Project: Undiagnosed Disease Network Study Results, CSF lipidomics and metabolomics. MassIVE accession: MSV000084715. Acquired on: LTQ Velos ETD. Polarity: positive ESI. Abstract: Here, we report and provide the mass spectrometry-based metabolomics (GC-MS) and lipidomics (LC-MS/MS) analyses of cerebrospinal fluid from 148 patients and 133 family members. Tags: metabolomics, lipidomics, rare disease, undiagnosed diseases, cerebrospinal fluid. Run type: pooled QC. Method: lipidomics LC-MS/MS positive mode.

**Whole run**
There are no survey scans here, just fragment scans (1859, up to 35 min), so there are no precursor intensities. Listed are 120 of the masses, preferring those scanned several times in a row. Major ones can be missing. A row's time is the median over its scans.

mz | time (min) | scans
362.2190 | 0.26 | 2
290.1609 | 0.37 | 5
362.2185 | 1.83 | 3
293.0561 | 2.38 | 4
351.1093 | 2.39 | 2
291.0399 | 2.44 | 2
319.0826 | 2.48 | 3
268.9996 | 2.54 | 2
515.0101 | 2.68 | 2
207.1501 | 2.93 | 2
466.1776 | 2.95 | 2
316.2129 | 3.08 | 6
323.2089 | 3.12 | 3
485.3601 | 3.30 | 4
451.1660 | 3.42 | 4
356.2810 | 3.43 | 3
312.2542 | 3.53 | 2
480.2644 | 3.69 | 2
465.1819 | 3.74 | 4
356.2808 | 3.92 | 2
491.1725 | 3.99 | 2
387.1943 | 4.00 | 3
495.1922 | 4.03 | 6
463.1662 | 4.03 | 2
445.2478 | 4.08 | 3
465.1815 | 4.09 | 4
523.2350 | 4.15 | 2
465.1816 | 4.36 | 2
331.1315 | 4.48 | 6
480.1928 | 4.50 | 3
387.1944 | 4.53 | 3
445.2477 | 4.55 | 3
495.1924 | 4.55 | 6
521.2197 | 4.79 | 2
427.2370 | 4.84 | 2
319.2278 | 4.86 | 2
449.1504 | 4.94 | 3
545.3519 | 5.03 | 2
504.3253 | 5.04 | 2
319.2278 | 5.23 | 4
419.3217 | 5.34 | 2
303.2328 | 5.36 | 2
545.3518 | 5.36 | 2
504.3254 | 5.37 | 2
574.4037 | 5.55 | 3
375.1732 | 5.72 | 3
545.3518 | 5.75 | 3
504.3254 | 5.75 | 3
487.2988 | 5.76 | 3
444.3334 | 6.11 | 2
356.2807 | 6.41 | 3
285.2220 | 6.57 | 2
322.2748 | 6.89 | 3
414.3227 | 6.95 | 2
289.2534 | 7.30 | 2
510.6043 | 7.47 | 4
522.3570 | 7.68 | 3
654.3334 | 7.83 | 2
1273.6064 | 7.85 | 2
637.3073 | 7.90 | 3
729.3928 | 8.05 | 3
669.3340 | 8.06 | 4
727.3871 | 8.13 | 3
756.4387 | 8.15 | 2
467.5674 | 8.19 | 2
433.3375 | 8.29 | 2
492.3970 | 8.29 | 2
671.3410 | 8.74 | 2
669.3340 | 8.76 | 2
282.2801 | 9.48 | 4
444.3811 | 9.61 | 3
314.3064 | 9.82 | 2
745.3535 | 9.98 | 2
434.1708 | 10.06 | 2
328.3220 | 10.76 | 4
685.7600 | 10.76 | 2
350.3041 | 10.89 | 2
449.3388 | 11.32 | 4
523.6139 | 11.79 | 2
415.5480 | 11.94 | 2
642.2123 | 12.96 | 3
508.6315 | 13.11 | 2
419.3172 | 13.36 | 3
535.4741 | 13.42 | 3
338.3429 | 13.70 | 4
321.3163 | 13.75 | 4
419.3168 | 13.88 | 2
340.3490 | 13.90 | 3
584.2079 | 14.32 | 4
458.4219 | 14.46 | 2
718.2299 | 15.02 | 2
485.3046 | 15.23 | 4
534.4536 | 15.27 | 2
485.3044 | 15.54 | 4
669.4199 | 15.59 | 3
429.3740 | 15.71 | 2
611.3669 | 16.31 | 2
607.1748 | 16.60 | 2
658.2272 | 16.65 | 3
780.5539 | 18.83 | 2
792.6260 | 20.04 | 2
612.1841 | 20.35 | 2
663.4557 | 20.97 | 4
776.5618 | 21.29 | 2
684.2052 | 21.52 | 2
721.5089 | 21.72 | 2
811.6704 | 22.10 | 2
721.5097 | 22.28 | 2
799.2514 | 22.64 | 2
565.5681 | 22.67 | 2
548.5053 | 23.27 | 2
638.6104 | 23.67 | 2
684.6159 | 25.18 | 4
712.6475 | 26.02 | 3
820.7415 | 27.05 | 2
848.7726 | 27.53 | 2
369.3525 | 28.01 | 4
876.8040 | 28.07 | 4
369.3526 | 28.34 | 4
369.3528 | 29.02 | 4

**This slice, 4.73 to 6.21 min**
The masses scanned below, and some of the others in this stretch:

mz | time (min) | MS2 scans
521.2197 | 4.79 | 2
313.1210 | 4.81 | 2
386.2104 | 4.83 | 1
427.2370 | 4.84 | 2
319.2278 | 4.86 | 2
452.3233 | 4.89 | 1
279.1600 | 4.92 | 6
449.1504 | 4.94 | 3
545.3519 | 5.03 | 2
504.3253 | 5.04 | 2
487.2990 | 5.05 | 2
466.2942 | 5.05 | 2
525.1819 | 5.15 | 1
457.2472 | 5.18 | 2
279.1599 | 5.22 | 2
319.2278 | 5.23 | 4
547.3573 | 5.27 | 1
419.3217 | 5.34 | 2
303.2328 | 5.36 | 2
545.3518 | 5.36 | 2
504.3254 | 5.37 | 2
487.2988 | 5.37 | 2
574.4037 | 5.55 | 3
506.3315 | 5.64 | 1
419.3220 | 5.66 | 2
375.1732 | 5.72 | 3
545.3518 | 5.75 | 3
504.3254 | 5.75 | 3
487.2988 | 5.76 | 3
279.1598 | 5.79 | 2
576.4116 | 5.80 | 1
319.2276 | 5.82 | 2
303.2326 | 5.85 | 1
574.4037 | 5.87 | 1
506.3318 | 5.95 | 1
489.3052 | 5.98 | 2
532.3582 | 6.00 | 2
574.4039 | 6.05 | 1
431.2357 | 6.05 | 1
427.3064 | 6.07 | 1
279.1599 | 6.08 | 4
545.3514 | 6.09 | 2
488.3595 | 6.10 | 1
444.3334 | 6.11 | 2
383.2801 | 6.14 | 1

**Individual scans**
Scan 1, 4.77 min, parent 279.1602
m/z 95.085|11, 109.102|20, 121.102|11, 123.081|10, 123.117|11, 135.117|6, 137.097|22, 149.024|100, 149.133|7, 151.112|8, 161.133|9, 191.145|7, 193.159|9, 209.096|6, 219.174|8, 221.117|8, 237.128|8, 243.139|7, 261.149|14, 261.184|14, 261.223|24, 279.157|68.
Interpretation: Likely formula C16H22O4 ([M+H]+, ion C16H23O4+). Likely class: Benzene and substituted derivatives.
Annotated peaks: 95.085: C7H11+ | 109.102: C8H13+ | 121.102: C9H13+ | 123.081: C8H11O+ | 123.117: C9H15+ | 135.117: C10H15+ | 137.097: C9H13O+ | 149.024: C8H5O3+ | 149.133: C11H17+ | 151.112: C10H15O+ | 161.133: C12H17+ | 193.159: C13H21O+ | 209.096: C15H13O+ | 243.139: C16H19O2+ | 261.149: C16H21O3+

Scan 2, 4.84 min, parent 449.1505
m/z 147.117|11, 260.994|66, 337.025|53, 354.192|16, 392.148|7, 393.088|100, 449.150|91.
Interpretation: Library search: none. No confident formula. Neutral losses: C4H8 to 393.088. Low-mass fragments fit 147.117 C11H15+.

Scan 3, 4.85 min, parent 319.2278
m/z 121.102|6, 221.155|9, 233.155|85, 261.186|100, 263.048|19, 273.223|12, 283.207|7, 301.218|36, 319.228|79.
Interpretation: Ion formula C20H31O3+; adduct and structure open.
Annotated peaks: 121.102: C9H13+ | 221.155: C14H21O2+ | 233.155: C15H21O2+ | 261.186: C17H25O2+ | 273.223: C19H29O+ | 283.207: C20H27O+ | 301.218: C20H29O2+ | 319.228: C20H31O3+ precursor

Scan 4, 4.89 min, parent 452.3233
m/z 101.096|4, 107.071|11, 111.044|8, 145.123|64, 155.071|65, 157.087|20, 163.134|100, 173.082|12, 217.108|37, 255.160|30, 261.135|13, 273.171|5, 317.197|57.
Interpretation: Likely Bis[2-(2-butoxyethoxy)ethyl] hexandioate, CCCCOCCOCCOC(=O)CCCCC(=O)OCCOCCOCCCC (C22H42O8, [M+NH4]+).
Annotated peaks: 101.096: C6H13O+ (piece *CCOCCCC) | 107.071: C4H11O3+ | 111.044: C6H7O2+ | 145.123: C8H17O2+ (piece *CCOCCOCCCC) | 155.071: C8H11O3+ | 157.087: C8H13O3+ | 163.134: C8H19O3+ (piece *OCCOCCOCCCC) | 173.082: C8H13O4+ | 217.108: C10H17O5+
Candidates for C22H42O8 [M+NH4]+, with the chance of each: Bis[2-(2-butoxyethoxy)ethyl] hexandioate, CCCCOCCOCCOC(=O)CCCCC(=O)OCCOCCOCCCC, p=72% | bis[2-[2-(2-methylpropoxy)ethoxy]ethyl] hexanedioate, CC(C)COCCOCCOC(=O)CCCCC(=O)OCCOCCOCC(C)C, p=7% | bis[2-(2-butoxyethoxy)ethyl] 3-methylpentanedioate, CCCCOCCOCCOC(=O)CC(C)CC(=O)OCCOCCOCCCC, p=3% | none of these, p=18%

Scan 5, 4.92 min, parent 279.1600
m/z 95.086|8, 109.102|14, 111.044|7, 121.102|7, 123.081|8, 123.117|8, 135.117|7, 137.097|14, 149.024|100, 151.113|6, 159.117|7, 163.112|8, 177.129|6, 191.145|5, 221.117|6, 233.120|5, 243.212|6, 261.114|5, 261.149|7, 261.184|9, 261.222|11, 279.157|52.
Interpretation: Likely formula C16H22O4 ([M+H]+, ion C16H23O4+). Likely class: Benzene and substituted derivatives.
Annotated peaks: 95.086: C7H11+ | 109.102: C8H13+ | 111.044: C6H7O2+ | 121.102: C9H13+ | 123.081: C8H11O+ | 123.117: C9H15+ | 135.117: C10H15+ | 137.097: C9H13O+ | 149.024: C8H5O3+ | 151.113: C10H15O+ | 159.117: C12H15+ | 163.112: C11H15O+ | 177.129: C12H17O+ | 191.145: C13H19O+ | 221.117: C13H17O3+ | 261.149: C16H21O3+ | 279.157: C16H23O4+ precursor

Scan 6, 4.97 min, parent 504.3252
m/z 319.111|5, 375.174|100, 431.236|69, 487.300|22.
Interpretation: Tentative composition C29H47NO4P+.
Annotated peaks: 319.111: C17H20O4P+ | 375.174: C21H28O4P+ | 431.236: C25H36O4P+ | 487.300: C29H44O4P+
Candidates for C29H43O4P [M+NH4]+, with the chance of each: CC(C)(C)c1cc2c(c(C(C)(C)C)c1)OP(=O)(O)Oc1c(cc(C(C)(C)C)cc1C(C)(C)C)C2, p=47% | none of these, p=53%

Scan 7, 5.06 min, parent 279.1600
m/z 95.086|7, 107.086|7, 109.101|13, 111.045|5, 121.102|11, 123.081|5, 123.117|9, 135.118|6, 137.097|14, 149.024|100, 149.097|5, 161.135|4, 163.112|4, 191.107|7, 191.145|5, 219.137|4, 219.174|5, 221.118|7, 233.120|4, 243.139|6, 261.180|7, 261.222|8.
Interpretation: Likely formula C16H22O4 ([M+H]+, ion C16H23O4+). Likely class: Benzene and substituted derivatives.
Annotated peaks: 95.086: C7H11+ | 107.086: C8H11+ | 109.101: C8H13+ | 111.045: C6H7O2+ | 121.102: C9H13+ | 123.081: C8H11O+ | 123.117: C9H15+ | 135.118: C10H15+ | 137.097: C9H13O+ | 149.024: C8H5O3+ | 149.097: C10H13O+ | 163.112: C11H15O+ | 191.107: C12H15O2+ | 191.145: C13H19O+ | 221.118: C13H17O3+ | 243.139: C16H19O2+

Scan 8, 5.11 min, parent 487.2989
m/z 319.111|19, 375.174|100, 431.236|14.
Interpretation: [M+H]+ of C29H43O4P; best candidate, uncertain: CC(C)(C)c1cc2c(c(C(C)(C)C)c1)OP(=O)(O)Oc1c(cc(C(C)(C)C)cc1C(C)(C)C)C2. Likely class: Organic phosphoric acids and derivatives.
Annotated peaks: 319.111: C17H20O4P+ | 375.174: C21H28O4P+ | 431.236: C25H36O4P+
Candidates for C29H43O4P [M+H]+, with the chance of each: CC(C)(C)c1cc2c(c(C(C)(C)C)c1)OP(=O)(O)Oc1c(cc(C(C)(C)C)cc1C(C)(C)C)C2, p=54% | CC(C)(C)c1ccc2c(C(C)(C)C)c1Cc1c(C(C)(C)C)ccc(c1C(C)(C)C)OP(=O)(O)O2, p=4% | COP1(=O)Oc2c(cc(C(C)(C)C)cc2C(C)(C)C)-c2cc(C(C)(C)C)cc(C(C)(C)C)c2O1, p=4% | CC(C)(C)c1cc2c(c(C(C)(C)C)c1)Cc1c(cc(C(C)(C)C)cc1C(C)(C)C)OP(=O)(O)O2, p=4% | none of these, p=34%

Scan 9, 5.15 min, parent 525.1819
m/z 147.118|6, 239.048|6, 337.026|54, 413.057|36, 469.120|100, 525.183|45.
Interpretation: Tentative composition C25H35O8P2+.
Annotated peaks: 147.118: C11H15+ | 239.048: C11H12O4P+ | 337.026: C11H15O8P2+ | 413.057: C17H19O8P2+ | 469.120: C21H27O8P2+ | 525.183: C25H35O8P2+ precursor
Candidates for C25H34O8P2 [M+H]+, with the chance of each: CC(C)(C)c1ccc(OP2(=O)OCC3(COP(=O)(Oc4ccccc4)OC3)CO2)c(C(C)(C)C)c1 (in silico), p=13% | none of these, p=87%

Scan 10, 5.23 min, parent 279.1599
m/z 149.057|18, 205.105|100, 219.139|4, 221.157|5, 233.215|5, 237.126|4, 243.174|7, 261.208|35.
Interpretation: Ion formula C16H23O4+; adduct and structure open. A better scan would help confirm this. Some main peaks are unassigned, so the spectrum may be mixed.

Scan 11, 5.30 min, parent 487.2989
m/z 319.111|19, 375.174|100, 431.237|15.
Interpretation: [M+H]+ of C29H43O4P; best candidate, uncertain: CC(C)(C)c1cc2c(c(C(C)(C)C)c1)OP(=O)(O)Oc1c(cc(C(C)(C)C)cc1C(C)(C)C)C2. Likely class: Organic phosphoric acids and derivatives.
Annotated peaks: 319.111: C17H20O4P+ | 375.174: C21H28O4P+ | 431.237: C25H36O4P+
Candidates for C29H43O4P [M+H]+, with the chance of each: CC(C)(C)c1cc2c(c(C(C)(C)C)c1)OP(=O)(O)Oc1c(cc(C(C)(C)C)cc1C(C)(C)C)C2, p=54% | CC(C)(C)c1ccc2c(C(C)(C)C)c1Cc1c(C(C)(C)C)ccc(c1C(C)(C)C)OP(=O)(O)O2, p=4% | COP1(=O)Oc2c(cc(C(C)(C)C)cc2C(C)(C)C)-c2cc(C(C)(C)C)cc(C(C)(C)C)c2O1, p=4% | CC(C)(C)c1cc2c(c(C(C)(C)C)c1)Cc1c(cc(C(C)(C)C)cc1C(C)(C)C)OP(=O)(O)O2, p=4% | none of these, p=34%

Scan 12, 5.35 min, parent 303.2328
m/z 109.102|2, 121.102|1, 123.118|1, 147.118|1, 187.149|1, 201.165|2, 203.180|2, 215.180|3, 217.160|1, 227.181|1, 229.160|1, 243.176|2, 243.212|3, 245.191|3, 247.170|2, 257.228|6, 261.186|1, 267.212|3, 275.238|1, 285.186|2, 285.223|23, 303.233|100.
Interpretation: Tentative composition C20H31O2+. A better scan would help confirm this.
Annotated peaks: 109.102: C8H13+ | 121.102: C9H13+ | 123.118: C9H15+ | 147.118: C11H15+ | 187.149: C14H19+ | 201.165: C15H21+ | 203.180: C15H23+ | 215.180: C16H23+ | 217.160: C15H21O+ | 227.181: C17H23+ | 229.160: C16H21O+ | 243.176: C17H23O+ | 243.212: C18H27+ | 245.191: C17H25O+ | 247.170: C16H23O2+ | 257.228: C19H29+ | 261.186: C17H25O2+ | 267.212: C20H27+ | 275.238: C19H31O+ | 285.223: C20H29O+ | 303.233: C20H31O2+ precursor

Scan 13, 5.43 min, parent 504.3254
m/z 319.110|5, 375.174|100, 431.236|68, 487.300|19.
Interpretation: Appears at about the same time as scan 11, and together they fit one molecule, C29H43O4P, as [M+H]+ there and [M+NH4]+ here. The ion is then C29H47NO4P+.
Annotated peaks: 319.110: C17H20O4P+ | 375.174: C21H28O4P+ | 431.236: C25H36O4P+ | 487.300: C29H44O4P+
Candidates for C29H43O4P [M+NH4]+, with the chance of each: CC(C)(C)c1cc2c(c(C(C)(C)C)c1)OP(=O)(O)Oc1c(cc(C(C)(C)C)cc1C(C)(C)C)C2, p=47% | none of these, p=53%

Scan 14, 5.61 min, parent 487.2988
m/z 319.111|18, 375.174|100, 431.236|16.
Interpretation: [M+H]+ of C29H43O4P; best candidate, uncertain: CC(C)(C)c1cc2c(c(C(C)(C)C)c1)OP(=O)(O)Oc1c(cc(C(C)(C)C)cc1C(C)(C)C)C2. Likely class: Organic phosphoric acids and derivatives.
Annotated peaks: 319.111: C17H20O4P+ | 375.174: C21H28O4P+ | 431.236: C25H36O4P+
Candidates for C29H43O4P [M+H]+, with the chance of each: CC(C)(C)c1cc2c(c(C(C)(C)C)c1)OP(=O)(O)Oc1c(cc(C(C)(C)C)cc1C(C)(C)C)C2, p=54% | CC(C)(C)c1ccc2c(C(C)(C)C)c1Cc1c(C(C)(C)C)ccc(c1C(C)(C)C)OP(=O)(O)O2, p=4% | COP1(=O)Oc2c(cc(C(C)(C)C)cc2C(C)(C)C)-c2cc(C(C)(C)C)cc(C(C)(C)C)c2O1, p=4% | CC(C)(C)c1cc2c(c(C(C)(C)C)c1)Cc1c(cc(C(C)(C)C)cc1C(C)(C)C)OP(=O)(O)O2, p=4% | none of these, p=34%

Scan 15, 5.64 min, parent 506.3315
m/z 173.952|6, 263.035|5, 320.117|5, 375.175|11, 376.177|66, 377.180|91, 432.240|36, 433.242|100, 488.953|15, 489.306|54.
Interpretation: Tentative composition C29H47NO4P+. What was isolated is the M+2 isotope of that ion.

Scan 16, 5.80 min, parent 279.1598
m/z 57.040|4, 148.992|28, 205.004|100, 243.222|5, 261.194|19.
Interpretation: Ion formula C16H23O4+; adduct and structure open. A better scan would help confirm this. Some main peaks are unassigned, so the spectrum may be mixed.

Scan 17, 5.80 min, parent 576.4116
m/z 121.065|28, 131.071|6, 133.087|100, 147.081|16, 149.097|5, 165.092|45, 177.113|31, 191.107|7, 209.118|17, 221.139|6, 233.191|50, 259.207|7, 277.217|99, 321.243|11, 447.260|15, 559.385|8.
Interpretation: [M+NH4]+ of C30H54O9; best candidate, uncertain: Anapoe-X-114, CC(C)(C)CC(C)(C)c1ccc(OCCOCCOCCOCCOCCOCCOCCOCCO)cc1. Likely class: Benzene and substituted derivatives.
Annotated peaks: 121.065: C8H9O+ | 131.071: C6H11O3+ | 133.087: C6H13O3+ | 147.081: C10H11O+ | 149.097: C10H13O+ | 165.092: C10H13O2+ | 177.113: C8H17O4+ | 191.107: C12H15O2+ | 209.118: C12H17O3+ | 221.139: C10H21O5+ | 233.191: C16H25O+ | 259.207: C18H27O+ | 277.217: C18H29O2+ | 447.260: C22H39O9+ | 559.385: C30H55O9+
Candidates for C30H54O9 [M+NH4]+, with the chance of each: Anapoe-X-114, CC(C)(C)CC(C)(C)c1ccc(OCCOCCOCCOCCOCCOCCOCCOCCO)cc1, p=61% | none of these, p=39%

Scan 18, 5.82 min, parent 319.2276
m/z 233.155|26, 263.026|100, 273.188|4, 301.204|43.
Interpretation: Tentative composition C20H31O3+. Some main peaks are unassigned, so the spectrum may be mixed.

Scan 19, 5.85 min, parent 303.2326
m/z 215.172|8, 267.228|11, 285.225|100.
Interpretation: Likely formula C20H30O2 ([M+H]+, ion C20H31O2+).

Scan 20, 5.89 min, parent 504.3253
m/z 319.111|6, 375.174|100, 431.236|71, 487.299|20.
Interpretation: This mass peaks at the same time as that of scan 14, and together they fit one molecule, C29H43O4P, as [M+H]+ there and [M+NH4]+ here. The ion is then C29H47NO4P+.
Annotated peaks: 319.111: C17H20O4P+ | 375.174: C21H28O4P+ | 431.236: C25H36O4P+ | 487.299: C29H44O4P+
Candidates for C29H43O4P [M+NH4]+, with the chance of each: CC(C)(C)c1cc2c(c(C(C)(C)C)c1)OP(=O)(O)Oc1c(cc(C(C)(C)C)cc1C(C)(C)C)C2, p=47% | none of these, p=53%

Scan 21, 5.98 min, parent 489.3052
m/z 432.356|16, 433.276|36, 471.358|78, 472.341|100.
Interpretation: Tentative composition C29H44O4P+. What was isolated is the M+2 isotope of that ion.

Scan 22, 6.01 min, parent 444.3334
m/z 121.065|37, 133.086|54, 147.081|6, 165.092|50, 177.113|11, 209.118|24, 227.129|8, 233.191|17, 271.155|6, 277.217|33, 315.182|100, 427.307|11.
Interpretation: Likely CC(C)(C)CC(C)(C)c1ccc(OCCOCCOCCOCCOCCO)cc1 (C24H42O6, [M+NH4]+). Likely class: Benzene and substituted derivatives.
Annotated peaks: 121.065: C8H9O+ | 147.081: C10H11O+ | 165.092: C10H13O2+ | 209.118: C12H17O3+ | 227.129: C12H19O4+ | 233.191: C16H25O+ (piece *CCOc1ccc(C(C)(C)CC(C)(C)C)cc1) | 271.155: C14H23O5+ | 315.182: C16H27O6+ (piece *c1ccc(OCCOCCOCCOCCOCCO)cc1) | 427.307: C24H43O6+
Candidates for C24H42O6 [M+NH4]+, with the chance of each: CC(C)(C)CC(C)(C)c1ccc(OCCOCCOCCOCCOCCO)cc1, p=71% | CCCCCC(C)(C)c1ccc(OCCOCCOCCOCCOCCO)cc1, p=4% | none of these, p=25%

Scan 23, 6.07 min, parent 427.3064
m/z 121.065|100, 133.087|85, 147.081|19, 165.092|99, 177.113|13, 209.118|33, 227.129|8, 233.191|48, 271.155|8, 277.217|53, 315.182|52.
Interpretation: Appears at about the same time as scan 22, and together they fit one molecule, C24H42O6, as [M+NH4]+ there and [M+H]+ here. [M+H]+ of C24H42O6; best candidate, uncertain: CC(C)(C)CC(C)(C)c1ccc(OCCOCCOCCOCCOCCO)cc1. Likely class: Benzene and substituted derivatives.
Annotated peaks: 121.065: C8H9O+ | 147.081: C10H11O+ | 165.092: C10H13O2+ | 209.118: C12H17O3+ | 227.129: C12H19O4+ | 233.191: C16H25O+ | 271.155: C14H23O5+ | 277.217: C18H29O2+ | 315.182: C16H27O6+
Candidates for C24H42O6 [M+H]+, with the chance of each: CC(C)(C)CC(C)(C)c1ccc(OCCOCCOCCOCCOCCO)cc1, p=69% | CCCCCC(C)(C)c1ccc(OCCOCCOCCOCCOCCO)cc1, p=4% | none of these, p=27%

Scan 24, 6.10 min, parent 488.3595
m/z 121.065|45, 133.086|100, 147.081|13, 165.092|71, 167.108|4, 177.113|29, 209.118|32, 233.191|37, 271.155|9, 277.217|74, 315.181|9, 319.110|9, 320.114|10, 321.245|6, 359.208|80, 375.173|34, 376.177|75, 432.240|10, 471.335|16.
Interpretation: Likely CC(C)(C)CC(C)(C)c1ccc(OCCOCCOCCOCCOCCOCCO)cc1 (C26H46O7, [M+NH4]+). Likely class: Benzene and substituted derivatives.
Annotated peaks: 121.065: C8H9O+ | 147.081: C10H11O+ | 165.092: C10H13O2+ | 167.108: C10H15O2+ | 209.118: C12H17O3+ | 233.191: C16H25O+ (piece *CCOc1ccc(C(C)(C)CC(C)(C)C)cc1) | 271.155: C14H23O5+ | 315.181: C16H27O6+ | 359.208: C18H31O7+ (piece *c1ccc(OCCOCCOCCOCCOCCOCCO)cc1) | 471.335: C26H47O7+
Candidates for C26H46O7 [M+NH4]+, with the chance of each: CC(C)(C)CC(C)(C)c1ccc(OCCOCCOCCOCCOCCOCCO)cc1, p=71% | none of these, p=29%

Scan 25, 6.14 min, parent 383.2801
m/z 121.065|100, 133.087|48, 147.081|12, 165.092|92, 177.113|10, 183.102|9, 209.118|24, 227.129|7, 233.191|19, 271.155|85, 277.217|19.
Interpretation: Likely Triton X-45(n=4), CC(C)(C)CC(C)(C)c1ccc(OCCOCCOCCOCCO)cc1 (C22H38O5, [M+H]+). Likely class: Benzene and substituted derivatives.
Annotated peaks: 121.065: C8H9O+ | 147.081: C10H11O+ | 165.092: C10H13O2+ | 183.102: C10H15O3+ | 209.118: C12H17O3+ | 227.129: C12H19O4+ | 233.191: C16H25O+ (piece *CCOc1ccc(C(C)(C)CC(C)(C)C)cc1) | 271.155: C14H23O5+ (piece *c1ccc(OCCOCCOCCOCCO)cc1) | 277.217: C18H29O2+ (piece *CCOCCOc1ccc(C(C)(C)CC(C)(C)C)cc1)
Candidates for C22H38O5 [M+H]+, with the chance of each: Triton X-45(n=4), CC(C)(C)CC(C)(C)c1ccc(OCCOCCOCCOCCO)cc1, p=75% | none of these, p=25%

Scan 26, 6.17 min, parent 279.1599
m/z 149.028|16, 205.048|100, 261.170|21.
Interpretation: Ion formula C16H23O4+; adduct and structure open. A better scan would help confirm this. Some main peaks are unassigned, so the spectrum may be mixed.

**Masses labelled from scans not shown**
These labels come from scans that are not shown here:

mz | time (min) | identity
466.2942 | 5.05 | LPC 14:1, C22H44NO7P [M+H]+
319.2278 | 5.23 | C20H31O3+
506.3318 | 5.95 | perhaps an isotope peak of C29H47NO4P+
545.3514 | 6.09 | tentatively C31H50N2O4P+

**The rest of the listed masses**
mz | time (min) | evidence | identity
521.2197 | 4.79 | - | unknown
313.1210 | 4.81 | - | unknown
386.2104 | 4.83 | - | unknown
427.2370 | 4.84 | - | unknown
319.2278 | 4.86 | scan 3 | C20H31O3+
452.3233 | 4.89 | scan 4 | likely Bis[2-(2-butoxyethoxy)ethyl] hexandioate, C22H42O8 [M+NH4]+, usually a lab contaminant
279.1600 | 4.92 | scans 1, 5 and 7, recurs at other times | probably C16H22O4 [M+H]+ (perhaps background, or a peak's tail)
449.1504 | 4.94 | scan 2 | unknown
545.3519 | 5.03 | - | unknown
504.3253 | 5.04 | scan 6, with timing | probably [M+NH4]+ of the molecule that gives 487.2990 (C29H43O4P), usually a lab contaminant
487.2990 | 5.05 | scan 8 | tentatively CC(C)(C)c1cc2c(c(C(C)(C)C)c1)OP(=O)(O)Oc1c(cc(C(C)(C)C)cc1C(C)(C)C)C2, C29H43O4P [M+H]+, usually a lab contaminant
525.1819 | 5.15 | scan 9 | tentatively C25H35O8P2+
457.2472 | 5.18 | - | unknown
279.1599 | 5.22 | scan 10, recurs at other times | probably C16H23O4+ (the spectrum may be mixed) (perhaps background, or a peak's tail)
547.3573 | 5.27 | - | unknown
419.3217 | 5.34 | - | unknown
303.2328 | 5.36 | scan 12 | tentatively C20H31O2+
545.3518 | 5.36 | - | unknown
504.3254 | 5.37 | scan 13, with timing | probably [M+NH4]+ of the molecule that gives 487.2988 (C29H43O4P), usually a lab contaminant
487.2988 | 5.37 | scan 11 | tentatively CC(C)(C)c1cc2c(c(C(C)(C)C)c1)OP(=O)(O)Oc1c(cc(C(C)(C)C)cc1C(C)(C)C)C2, C29H43O4P [M+H]+, usually a lab contaminant
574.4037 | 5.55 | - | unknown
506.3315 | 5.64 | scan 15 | perhaps an isotope peak of C29H47NO4P+
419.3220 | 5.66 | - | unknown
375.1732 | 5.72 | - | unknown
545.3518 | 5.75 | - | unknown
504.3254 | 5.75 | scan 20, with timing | probably [M+NH4]+ of the molecule that gives 487.2988 (C29H43O4P), usually a lab contaminant
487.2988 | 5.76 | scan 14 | tentatively CC(C)(C)c1cc2c(c(C(C)(C)C)c1)OP(=O)(O)Oc1c(cc(C(C)(C)C)cc1C(C)(C)C)C2, C29H43O4P [M+H]+, usually a lab contaminant
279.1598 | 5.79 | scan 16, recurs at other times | probably C16H23O4+ (the spectrum may be mixed) (perhaps background, or a peak's tail)
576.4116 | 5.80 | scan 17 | tentatively Anapoe-X-114, C30H54O9 [M+NH4]+, usually a lab contaminant
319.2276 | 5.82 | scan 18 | tentatively C20H31O3+ (the spectrum may be mixed)
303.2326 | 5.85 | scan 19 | probably C20H30O2 [M+H]+
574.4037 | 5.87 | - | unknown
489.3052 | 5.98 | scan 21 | perhaps an isotope peak of C29H44O4P+
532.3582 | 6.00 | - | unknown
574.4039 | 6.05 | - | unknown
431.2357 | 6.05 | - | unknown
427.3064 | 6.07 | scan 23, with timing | probably [M+H]+ of the molecule that gives 444.3334 (likely CC(C)(C)CC(C)(C)c1ccc(OCCOCCOCCOCCOCCO)cc1), usually a lab contaminant
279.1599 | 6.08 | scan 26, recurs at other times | probably C16H23O4+ (the spectrum may be mixed) (perhaps background, or a peak's tail)
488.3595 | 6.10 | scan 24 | likely CC(C)(C)CC(C)(C)c1ccc(OCCOCCOCCOCCOCCOCCO)cc1, C26H46O7 [M+NH4]+, usually a lab contaminant
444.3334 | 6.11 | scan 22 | likely CC(C)(C)CC(C)(C)c1ccc(OCCOCCOCCOCCOCCO)cc1, C24H42O6 [M+NH4]+, usually a lab contaminant
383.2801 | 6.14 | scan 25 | likely Triton X-45(n=4), C22H38O5 [M+H]+, usually a lab contaminant

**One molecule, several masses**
- At 5.05 min, 2 masses probably come from one molecule, tentatively CC(C)(C)c1cc2c(c(C(C)(C)C)c1)OP(=O)(O)Oc1c(cc(C(C)(C)C)cc1C(C)(C)C)C2 (C29H43O4P), usually a lab contaminant: 487.2990 [M+H]+ and 504.3253 [M+NH4]+.
- At 5.37 min, 2 masses probably come from one molecule, tentatively CC(C)(C)c1cc2c(c(C(C)(C)C)c1)OP(=O)(O)Oc1c(cc(C(C)(C)C)cc1C(C)(C)C)C2 (C29H43O4P), usually a lab contaminant: 487.2988 [M+H]+ and 504.3254 [M+NH4]+.
- At 5.76 min, 2 masses probably come from one molecule, tentatively CC(C)(C)c1cc2c(c(C(C)(C)C)c1)OP(=O)(O)Oc1c(cc(C(C)(C)C)cc1C(C)(C)C)C2 (C29H43O4P), usually a lab contaminant: 487.2988 [M+H]+ and 504.3254 [M+NH4]+.
- At 6.11 min, 2 masses probably come from one molecule, likely CC(C)(C)CC(C)(C)c1ccc(OCCOCCOCCOCCOCCO)cc1 (C24H42O6), usually a lab contaminant: 444.3334 [M+NH4]+ and 427.3064 [M+H]+.